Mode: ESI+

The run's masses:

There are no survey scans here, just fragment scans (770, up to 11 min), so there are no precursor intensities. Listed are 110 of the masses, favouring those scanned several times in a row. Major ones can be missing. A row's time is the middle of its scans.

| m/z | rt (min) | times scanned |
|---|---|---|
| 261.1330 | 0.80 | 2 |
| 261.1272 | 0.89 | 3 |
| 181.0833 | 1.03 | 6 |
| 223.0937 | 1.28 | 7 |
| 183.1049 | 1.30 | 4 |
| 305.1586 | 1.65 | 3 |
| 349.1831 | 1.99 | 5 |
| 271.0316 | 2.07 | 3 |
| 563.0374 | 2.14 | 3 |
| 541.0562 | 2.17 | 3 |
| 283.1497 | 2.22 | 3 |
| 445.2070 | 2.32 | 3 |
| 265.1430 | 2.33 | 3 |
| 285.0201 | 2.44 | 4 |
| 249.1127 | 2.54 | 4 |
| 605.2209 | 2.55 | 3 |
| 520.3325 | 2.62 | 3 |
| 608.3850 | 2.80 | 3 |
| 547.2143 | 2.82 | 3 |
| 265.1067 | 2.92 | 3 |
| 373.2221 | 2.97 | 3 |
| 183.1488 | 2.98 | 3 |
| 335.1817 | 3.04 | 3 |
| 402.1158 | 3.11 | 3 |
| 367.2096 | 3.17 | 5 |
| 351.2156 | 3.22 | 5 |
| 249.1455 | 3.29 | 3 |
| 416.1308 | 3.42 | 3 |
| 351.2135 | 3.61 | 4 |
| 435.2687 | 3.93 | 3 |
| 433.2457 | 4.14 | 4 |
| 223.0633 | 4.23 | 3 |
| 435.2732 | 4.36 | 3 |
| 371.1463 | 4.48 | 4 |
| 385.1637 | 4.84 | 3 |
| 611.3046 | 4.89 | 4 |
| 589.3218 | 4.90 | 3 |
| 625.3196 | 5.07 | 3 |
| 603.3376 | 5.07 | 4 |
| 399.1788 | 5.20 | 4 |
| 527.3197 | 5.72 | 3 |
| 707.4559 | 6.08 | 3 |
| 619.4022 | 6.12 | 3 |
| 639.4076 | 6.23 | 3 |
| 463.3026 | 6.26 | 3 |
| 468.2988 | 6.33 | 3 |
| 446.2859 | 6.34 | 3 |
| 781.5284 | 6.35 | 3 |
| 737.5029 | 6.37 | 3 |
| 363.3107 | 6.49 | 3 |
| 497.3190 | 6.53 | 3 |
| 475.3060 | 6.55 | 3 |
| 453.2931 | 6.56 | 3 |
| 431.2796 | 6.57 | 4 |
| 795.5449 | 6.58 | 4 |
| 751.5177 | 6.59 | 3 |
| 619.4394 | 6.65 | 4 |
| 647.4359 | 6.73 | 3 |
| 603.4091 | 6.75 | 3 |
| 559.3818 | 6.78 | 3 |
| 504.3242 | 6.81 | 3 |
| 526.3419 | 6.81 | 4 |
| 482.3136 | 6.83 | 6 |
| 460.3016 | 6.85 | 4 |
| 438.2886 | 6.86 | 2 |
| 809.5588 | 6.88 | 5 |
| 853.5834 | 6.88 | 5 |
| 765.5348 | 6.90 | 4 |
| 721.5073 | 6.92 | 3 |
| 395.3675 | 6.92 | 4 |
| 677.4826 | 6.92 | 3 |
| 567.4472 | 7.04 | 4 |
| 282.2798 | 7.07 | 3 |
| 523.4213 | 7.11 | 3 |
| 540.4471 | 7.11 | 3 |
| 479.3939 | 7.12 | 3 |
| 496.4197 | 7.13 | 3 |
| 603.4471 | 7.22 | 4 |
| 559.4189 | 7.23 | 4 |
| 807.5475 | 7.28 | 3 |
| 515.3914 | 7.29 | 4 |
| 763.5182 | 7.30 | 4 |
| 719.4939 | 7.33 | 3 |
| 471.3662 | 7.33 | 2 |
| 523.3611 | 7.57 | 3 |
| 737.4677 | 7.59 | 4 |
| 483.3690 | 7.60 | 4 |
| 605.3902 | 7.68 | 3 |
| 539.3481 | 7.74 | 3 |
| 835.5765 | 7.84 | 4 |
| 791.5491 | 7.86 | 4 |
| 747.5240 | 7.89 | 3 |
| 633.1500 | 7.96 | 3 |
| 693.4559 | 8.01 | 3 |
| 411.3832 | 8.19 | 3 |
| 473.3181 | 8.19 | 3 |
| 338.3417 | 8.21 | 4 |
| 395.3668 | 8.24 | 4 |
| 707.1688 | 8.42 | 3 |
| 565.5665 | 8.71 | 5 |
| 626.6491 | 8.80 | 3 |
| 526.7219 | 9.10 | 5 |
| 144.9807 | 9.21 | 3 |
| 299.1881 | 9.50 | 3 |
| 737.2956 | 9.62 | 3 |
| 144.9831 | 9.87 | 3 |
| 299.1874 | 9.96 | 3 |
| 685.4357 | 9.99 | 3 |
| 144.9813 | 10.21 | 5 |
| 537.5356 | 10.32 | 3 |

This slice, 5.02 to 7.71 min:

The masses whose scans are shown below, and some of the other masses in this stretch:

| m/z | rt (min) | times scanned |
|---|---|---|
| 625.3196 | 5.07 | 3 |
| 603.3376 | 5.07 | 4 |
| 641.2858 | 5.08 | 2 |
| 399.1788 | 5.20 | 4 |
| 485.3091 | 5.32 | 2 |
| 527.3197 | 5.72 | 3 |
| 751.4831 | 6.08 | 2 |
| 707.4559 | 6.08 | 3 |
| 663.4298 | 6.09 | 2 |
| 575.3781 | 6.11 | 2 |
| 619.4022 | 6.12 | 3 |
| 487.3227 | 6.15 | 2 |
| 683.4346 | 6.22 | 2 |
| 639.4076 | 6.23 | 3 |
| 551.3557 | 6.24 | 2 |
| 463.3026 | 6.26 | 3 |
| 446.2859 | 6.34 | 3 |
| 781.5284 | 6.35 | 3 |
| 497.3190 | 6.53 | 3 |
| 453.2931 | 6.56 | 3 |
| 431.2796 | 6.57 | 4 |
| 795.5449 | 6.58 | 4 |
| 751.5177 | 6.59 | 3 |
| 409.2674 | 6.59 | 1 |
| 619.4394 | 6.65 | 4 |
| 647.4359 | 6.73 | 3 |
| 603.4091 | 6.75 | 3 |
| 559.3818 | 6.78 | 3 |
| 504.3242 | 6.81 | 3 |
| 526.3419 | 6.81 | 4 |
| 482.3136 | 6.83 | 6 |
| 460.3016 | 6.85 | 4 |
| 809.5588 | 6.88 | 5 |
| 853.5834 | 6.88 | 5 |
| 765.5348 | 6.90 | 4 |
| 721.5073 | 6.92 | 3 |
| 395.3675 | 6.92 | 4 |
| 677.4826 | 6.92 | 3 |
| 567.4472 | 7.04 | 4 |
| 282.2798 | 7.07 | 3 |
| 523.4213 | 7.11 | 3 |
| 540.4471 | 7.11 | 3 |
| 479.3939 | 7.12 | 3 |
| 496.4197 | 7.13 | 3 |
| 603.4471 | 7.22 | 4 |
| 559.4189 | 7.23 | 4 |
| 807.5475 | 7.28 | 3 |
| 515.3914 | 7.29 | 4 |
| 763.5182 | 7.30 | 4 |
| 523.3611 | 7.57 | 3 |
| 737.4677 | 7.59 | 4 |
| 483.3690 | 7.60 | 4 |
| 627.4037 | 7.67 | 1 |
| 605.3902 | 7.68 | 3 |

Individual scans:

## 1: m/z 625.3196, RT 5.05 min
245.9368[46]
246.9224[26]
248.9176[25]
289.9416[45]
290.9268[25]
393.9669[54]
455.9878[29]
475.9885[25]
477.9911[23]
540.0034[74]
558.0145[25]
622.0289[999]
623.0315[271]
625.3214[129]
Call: Best ion formula, uncertain: C30H50NaO12+. Another ion of the same compound would help confirm this. Much of the strong signal is not assigned to this ion.

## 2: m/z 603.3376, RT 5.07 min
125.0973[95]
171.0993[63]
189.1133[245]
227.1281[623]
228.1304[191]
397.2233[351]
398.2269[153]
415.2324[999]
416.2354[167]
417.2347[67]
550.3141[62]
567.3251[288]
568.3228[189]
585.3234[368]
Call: Best ion formula, uncertain: C30H51O12+. Another ion of the same compound would help confirm this. (p = 0.89).
Peak formulas, by exact mass: 227.1281 C12H19O4+; 415.2324 C21H35O8+ loss of C9H16O4; 568.3228 C30H48O10+•; 585.3234 C30H49O11+ loss of H2O

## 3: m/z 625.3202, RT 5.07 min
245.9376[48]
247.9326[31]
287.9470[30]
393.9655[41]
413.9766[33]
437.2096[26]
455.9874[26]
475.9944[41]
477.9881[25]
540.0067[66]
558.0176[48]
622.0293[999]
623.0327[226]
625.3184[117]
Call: Best ion formula, uncertain: C30H50NaO12+. Another ion of the same compound would help confirm this. Much of the strong signal is not assigned to this ion.

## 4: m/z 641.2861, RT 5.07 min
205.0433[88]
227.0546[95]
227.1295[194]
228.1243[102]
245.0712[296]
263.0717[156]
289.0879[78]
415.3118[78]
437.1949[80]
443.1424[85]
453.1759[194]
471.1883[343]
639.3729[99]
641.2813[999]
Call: Candidate ion formulas, none certain: C37H41N2O8+, score 0.11.

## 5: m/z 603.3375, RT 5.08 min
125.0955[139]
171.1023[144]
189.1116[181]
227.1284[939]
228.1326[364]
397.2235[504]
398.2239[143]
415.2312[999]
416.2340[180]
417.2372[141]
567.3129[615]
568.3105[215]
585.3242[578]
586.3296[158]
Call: Best ion formula, uncertain: C30H51O12+. Another ion of the same compound would help confirm this. (p = 0.86).
Peak formulas, by exact mass: 125.0955 C8H13O+; 189.1116 C9H17O4+; 227.1284 C12H19O4+; 415.2312 C21H35O8+ loss of C9H16O4; 567.3129 C30H47O10+ loss of 2 H2O; 585.3242 C30H49O11+ loss of H2O

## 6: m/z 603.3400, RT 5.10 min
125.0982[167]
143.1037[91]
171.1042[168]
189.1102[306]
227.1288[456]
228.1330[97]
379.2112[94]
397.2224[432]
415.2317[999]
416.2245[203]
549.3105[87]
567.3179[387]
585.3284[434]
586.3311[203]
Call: Best ion formula, uncertain: C30H51O12+. Another ion of the same compound would help confirm this. (p = 0.58).
Peak formulas, by exact mass: 379.2112 C21H31O6+; 397.2224 C21H33O7+; 415.2317 C21H35O8+ loss of C9H16O4; 567.3179 C30H47O10+ loss of 2 H2O; 585.3284 C30H49O11+ loss of H2O

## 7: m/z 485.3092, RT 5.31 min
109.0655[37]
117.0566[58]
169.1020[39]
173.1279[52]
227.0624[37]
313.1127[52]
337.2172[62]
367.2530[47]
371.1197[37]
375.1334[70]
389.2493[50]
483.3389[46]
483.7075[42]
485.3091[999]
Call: The ion is C24H46NaO8+. Another ion of the same compound would help confirm this.

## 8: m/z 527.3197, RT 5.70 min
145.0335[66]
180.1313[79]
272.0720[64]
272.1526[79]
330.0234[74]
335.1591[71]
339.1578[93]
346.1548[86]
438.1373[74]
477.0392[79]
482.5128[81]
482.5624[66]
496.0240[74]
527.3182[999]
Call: Best ion formula, uncertain: C26H48NaO9+. Another ion of the same compound would help confirm this.

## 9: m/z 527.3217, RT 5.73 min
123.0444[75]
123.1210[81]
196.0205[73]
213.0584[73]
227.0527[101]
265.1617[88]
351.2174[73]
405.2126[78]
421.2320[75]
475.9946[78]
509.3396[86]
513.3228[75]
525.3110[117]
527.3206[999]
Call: Best ion formula, uncertain: C26H48NaO9+. Another ion of the same compound would help confirm this.

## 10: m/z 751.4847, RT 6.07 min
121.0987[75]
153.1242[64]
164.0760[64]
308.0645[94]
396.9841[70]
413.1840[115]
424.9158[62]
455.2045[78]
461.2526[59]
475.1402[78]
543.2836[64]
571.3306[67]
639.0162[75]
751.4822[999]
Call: Best ion formula, uncertain: C36H72NaO14+. A better scan would help confirm this.

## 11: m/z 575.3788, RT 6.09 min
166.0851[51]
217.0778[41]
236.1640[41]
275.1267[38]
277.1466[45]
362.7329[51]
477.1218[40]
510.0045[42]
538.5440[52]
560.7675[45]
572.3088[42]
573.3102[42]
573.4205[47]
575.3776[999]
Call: Best ion formula, uncertain: C28H56NaO10+. A better scan would help confirm this.

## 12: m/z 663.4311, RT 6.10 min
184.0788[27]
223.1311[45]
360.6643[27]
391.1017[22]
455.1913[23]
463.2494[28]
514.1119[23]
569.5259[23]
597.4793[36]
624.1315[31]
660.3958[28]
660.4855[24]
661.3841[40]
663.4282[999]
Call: Best ion formula, uncertain: C32H64NaO12+. Another ion of the same compound would help confirm this.

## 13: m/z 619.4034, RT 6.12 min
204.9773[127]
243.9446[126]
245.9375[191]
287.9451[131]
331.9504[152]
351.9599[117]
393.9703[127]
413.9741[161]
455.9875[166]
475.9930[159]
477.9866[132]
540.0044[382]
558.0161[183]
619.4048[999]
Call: The ion is C30H60NaO11+. A better scan would help confirm this. Much of the strong signal is not assigned to this ion.

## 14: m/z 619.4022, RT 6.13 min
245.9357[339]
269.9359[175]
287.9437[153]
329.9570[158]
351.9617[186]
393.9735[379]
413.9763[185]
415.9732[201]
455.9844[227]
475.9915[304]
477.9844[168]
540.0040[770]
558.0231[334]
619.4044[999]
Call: Best ion formula, uncertain: C30H60NaO11+. A better scan would help confirm this. Much of the strong signal is not assigned to this ion.

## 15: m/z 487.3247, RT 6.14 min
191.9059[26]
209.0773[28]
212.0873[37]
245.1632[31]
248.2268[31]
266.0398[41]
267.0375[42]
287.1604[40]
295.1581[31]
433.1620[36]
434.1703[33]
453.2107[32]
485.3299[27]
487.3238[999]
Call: Best ion formula, uncertain: C24H48NaO8+. Another ion of the same compound would help confirm this.

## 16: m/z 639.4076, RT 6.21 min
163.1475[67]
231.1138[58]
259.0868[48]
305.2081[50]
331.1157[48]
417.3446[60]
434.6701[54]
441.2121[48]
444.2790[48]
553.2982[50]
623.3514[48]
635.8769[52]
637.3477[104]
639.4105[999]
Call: Best ion formula, uncertain: C33H60NaO10+. A better scan would help confirm this.

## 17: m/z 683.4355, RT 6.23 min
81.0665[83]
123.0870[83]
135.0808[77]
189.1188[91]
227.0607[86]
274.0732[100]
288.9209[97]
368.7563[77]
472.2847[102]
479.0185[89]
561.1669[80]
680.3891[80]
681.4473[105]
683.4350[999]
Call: Best ion formula, uncertain: C37H63O11+. A better scan would help confirm this.

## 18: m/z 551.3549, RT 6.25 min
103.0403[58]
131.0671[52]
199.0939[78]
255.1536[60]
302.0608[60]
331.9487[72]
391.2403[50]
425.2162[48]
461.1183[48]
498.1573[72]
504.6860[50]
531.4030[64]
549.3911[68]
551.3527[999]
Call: Best ion formula, uncertain: C29H52NaO8+. Another ion of the same compound would help confirm this.

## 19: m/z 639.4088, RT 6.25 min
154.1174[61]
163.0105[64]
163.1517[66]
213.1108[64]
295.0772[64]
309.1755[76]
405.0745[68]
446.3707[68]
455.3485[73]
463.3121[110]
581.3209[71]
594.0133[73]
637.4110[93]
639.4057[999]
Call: Best ion formula, uncertain: C35H59O10+. A better scan would help confirm this.

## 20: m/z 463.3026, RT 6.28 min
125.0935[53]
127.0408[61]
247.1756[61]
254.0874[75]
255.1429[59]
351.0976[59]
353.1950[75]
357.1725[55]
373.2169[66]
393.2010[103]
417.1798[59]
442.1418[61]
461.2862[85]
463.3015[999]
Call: Best ion formula, uncertain: C25H44NaO6+. Another ion of the same compound would help confirm this.

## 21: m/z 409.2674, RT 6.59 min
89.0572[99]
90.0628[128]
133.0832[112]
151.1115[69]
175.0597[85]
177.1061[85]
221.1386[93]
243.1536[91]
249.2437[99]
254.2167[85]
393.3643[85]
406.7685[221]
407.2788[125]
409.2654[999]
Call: Small ions: 151.1115 C10H15O+.

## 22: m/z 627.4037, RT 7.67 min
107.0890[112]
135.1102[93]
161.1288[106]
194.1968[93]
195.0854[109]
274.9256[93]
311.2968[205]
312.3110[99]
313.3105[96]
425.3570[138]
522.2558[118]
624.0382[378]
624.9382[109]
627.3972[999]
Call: No annotation.

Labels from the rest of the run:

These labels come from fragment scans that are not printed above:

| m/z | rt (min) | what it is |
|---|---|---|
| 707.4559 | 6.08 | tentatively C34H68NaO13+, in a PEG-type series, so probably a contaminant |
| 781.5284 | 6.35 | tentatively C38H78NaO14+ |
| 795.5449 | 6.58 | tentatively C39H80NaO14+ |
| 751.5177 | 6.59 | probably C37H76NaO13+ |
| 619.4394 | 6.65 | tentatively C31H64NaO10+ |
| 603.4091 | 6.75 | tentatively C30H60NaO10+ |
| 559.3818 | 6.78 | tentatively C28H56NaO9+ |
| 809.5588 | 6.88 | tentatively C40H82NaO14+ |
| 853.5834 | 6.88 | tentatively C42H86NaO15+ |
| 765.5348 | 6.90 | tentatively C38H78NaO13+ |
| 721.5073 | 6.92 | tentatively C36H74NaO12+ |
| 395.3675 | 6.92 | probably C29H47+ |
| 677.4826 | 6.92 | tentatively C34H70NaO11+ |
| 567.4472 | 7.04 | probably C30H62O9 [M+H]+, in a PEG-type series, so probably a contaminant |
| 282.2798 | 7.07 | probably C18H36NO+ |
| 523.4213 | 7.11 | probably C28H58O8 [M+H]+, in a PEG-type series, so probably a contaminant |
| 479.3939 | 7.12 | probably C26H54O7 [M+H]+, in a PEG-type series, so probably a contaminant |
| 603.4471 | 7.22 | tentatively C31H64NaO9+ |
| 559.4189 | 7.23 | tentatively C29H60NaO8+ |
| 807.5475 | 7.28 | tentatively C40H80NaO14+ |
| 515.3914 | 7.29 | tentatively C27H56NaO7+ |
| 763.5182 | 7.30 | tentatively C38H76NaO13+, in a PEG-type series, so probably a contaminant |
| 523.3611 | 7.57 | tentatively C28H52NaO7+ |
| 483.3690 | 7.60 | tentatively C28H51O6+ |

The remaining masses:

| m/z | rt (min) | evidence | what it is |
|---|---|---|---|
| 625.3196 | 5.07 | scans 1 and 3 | tentatively C30H50NaO12+ (the spectrum may be mixed) |
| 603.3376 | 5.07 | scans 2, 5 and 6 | tentatively C30H51O12+ |
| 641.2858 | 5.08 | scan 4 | unknown |
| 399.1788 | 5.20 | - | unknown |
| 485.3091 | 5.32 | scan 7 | probably C24H46NaO8+ |
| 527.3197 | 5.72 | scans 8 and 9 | tentatively C26H48NaO9+ |
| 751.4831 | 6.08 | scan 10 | tentatively C36H72NaO14+, in a PEG-type series, so probably a contaminant |
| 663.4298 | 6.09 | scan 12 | tentatively C32H64NaO12+, in a PEG-type series, so probably a contaminant |
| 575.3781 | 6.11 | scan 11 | tentatively C28H56NaO10+, in a PEG-type series, so probably a contaminant |
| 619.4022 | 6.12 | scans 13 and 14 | probably C30H60NaO11+ (the spectrum may be mixed), in a PEG-type series, so probably a contaminant |
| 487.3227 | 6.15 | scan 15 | tentatively C24H48NaO8+ |
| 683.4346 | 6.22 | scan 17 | tentatively C37H63O11+ |
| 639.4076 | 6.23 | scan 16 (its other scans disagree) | tentatively C33H60NaO10+ |
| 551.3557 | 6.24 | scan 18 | tentatively C29H52NaO8+ |
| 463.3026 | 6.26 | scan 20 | tentatively C25H44NaO6+ |
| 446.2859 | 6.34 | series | likely a PEG-type polymer or detergent, in a series with steps of C2H4O |
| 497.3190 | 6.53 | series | likely a PEG-type polymer or detergent, in a series with steps of C2H4O |
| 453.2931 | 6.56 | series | likely a PEG-type polymer or detergent, in a series with steps of C2H4O |
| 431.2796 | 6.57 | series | likely a PEG-type polymer or detergent, in a series with steps of C2H4O |
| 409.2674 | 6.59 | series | likely a PEG-type polymer or detergent, in a series with steps of C2H4O |
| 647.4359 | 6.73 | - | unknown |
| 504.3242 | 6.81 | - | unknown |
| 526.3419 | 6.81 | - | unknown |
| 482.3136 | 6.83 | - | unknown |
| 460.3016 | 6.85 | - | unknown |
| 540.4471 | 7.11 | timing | probably [M+NH4]+ of the molecule that gives 523.4213 (C28H58O8), in a PEG-type series, so probably a contaminant |
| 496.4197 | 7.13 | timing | probably [M+NH4]+ of the molecule that gives 479.3939 (C26H54O7), in a PEG-type series, so probably a contaminant |
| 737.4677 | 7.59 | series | likely a PEG-type polymer or detergent, in a series with steps of C2H4O |
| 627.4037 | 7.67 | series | likely a PEG-type polymer or detergent, in a series with steps of C2H4O |
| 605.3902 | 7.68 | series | likely a PEG-type polymer or detergent, in a series with steps of C2H4O |

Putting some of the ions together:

- At 7.11 min, 2 masses probably come from one molecule, C28H58O8, in a PEG-type series, so probably a contaminant: 523.4213 [M+H]+ and 540.4471 [M+NH4]+.
- At 7.12 min, 2 masses probably come from one molecule, C26H54O7, in a PEG-type series, so probably a contaminant: 479.3939 [M+H]+ and 496.4197 [M+NH4]+.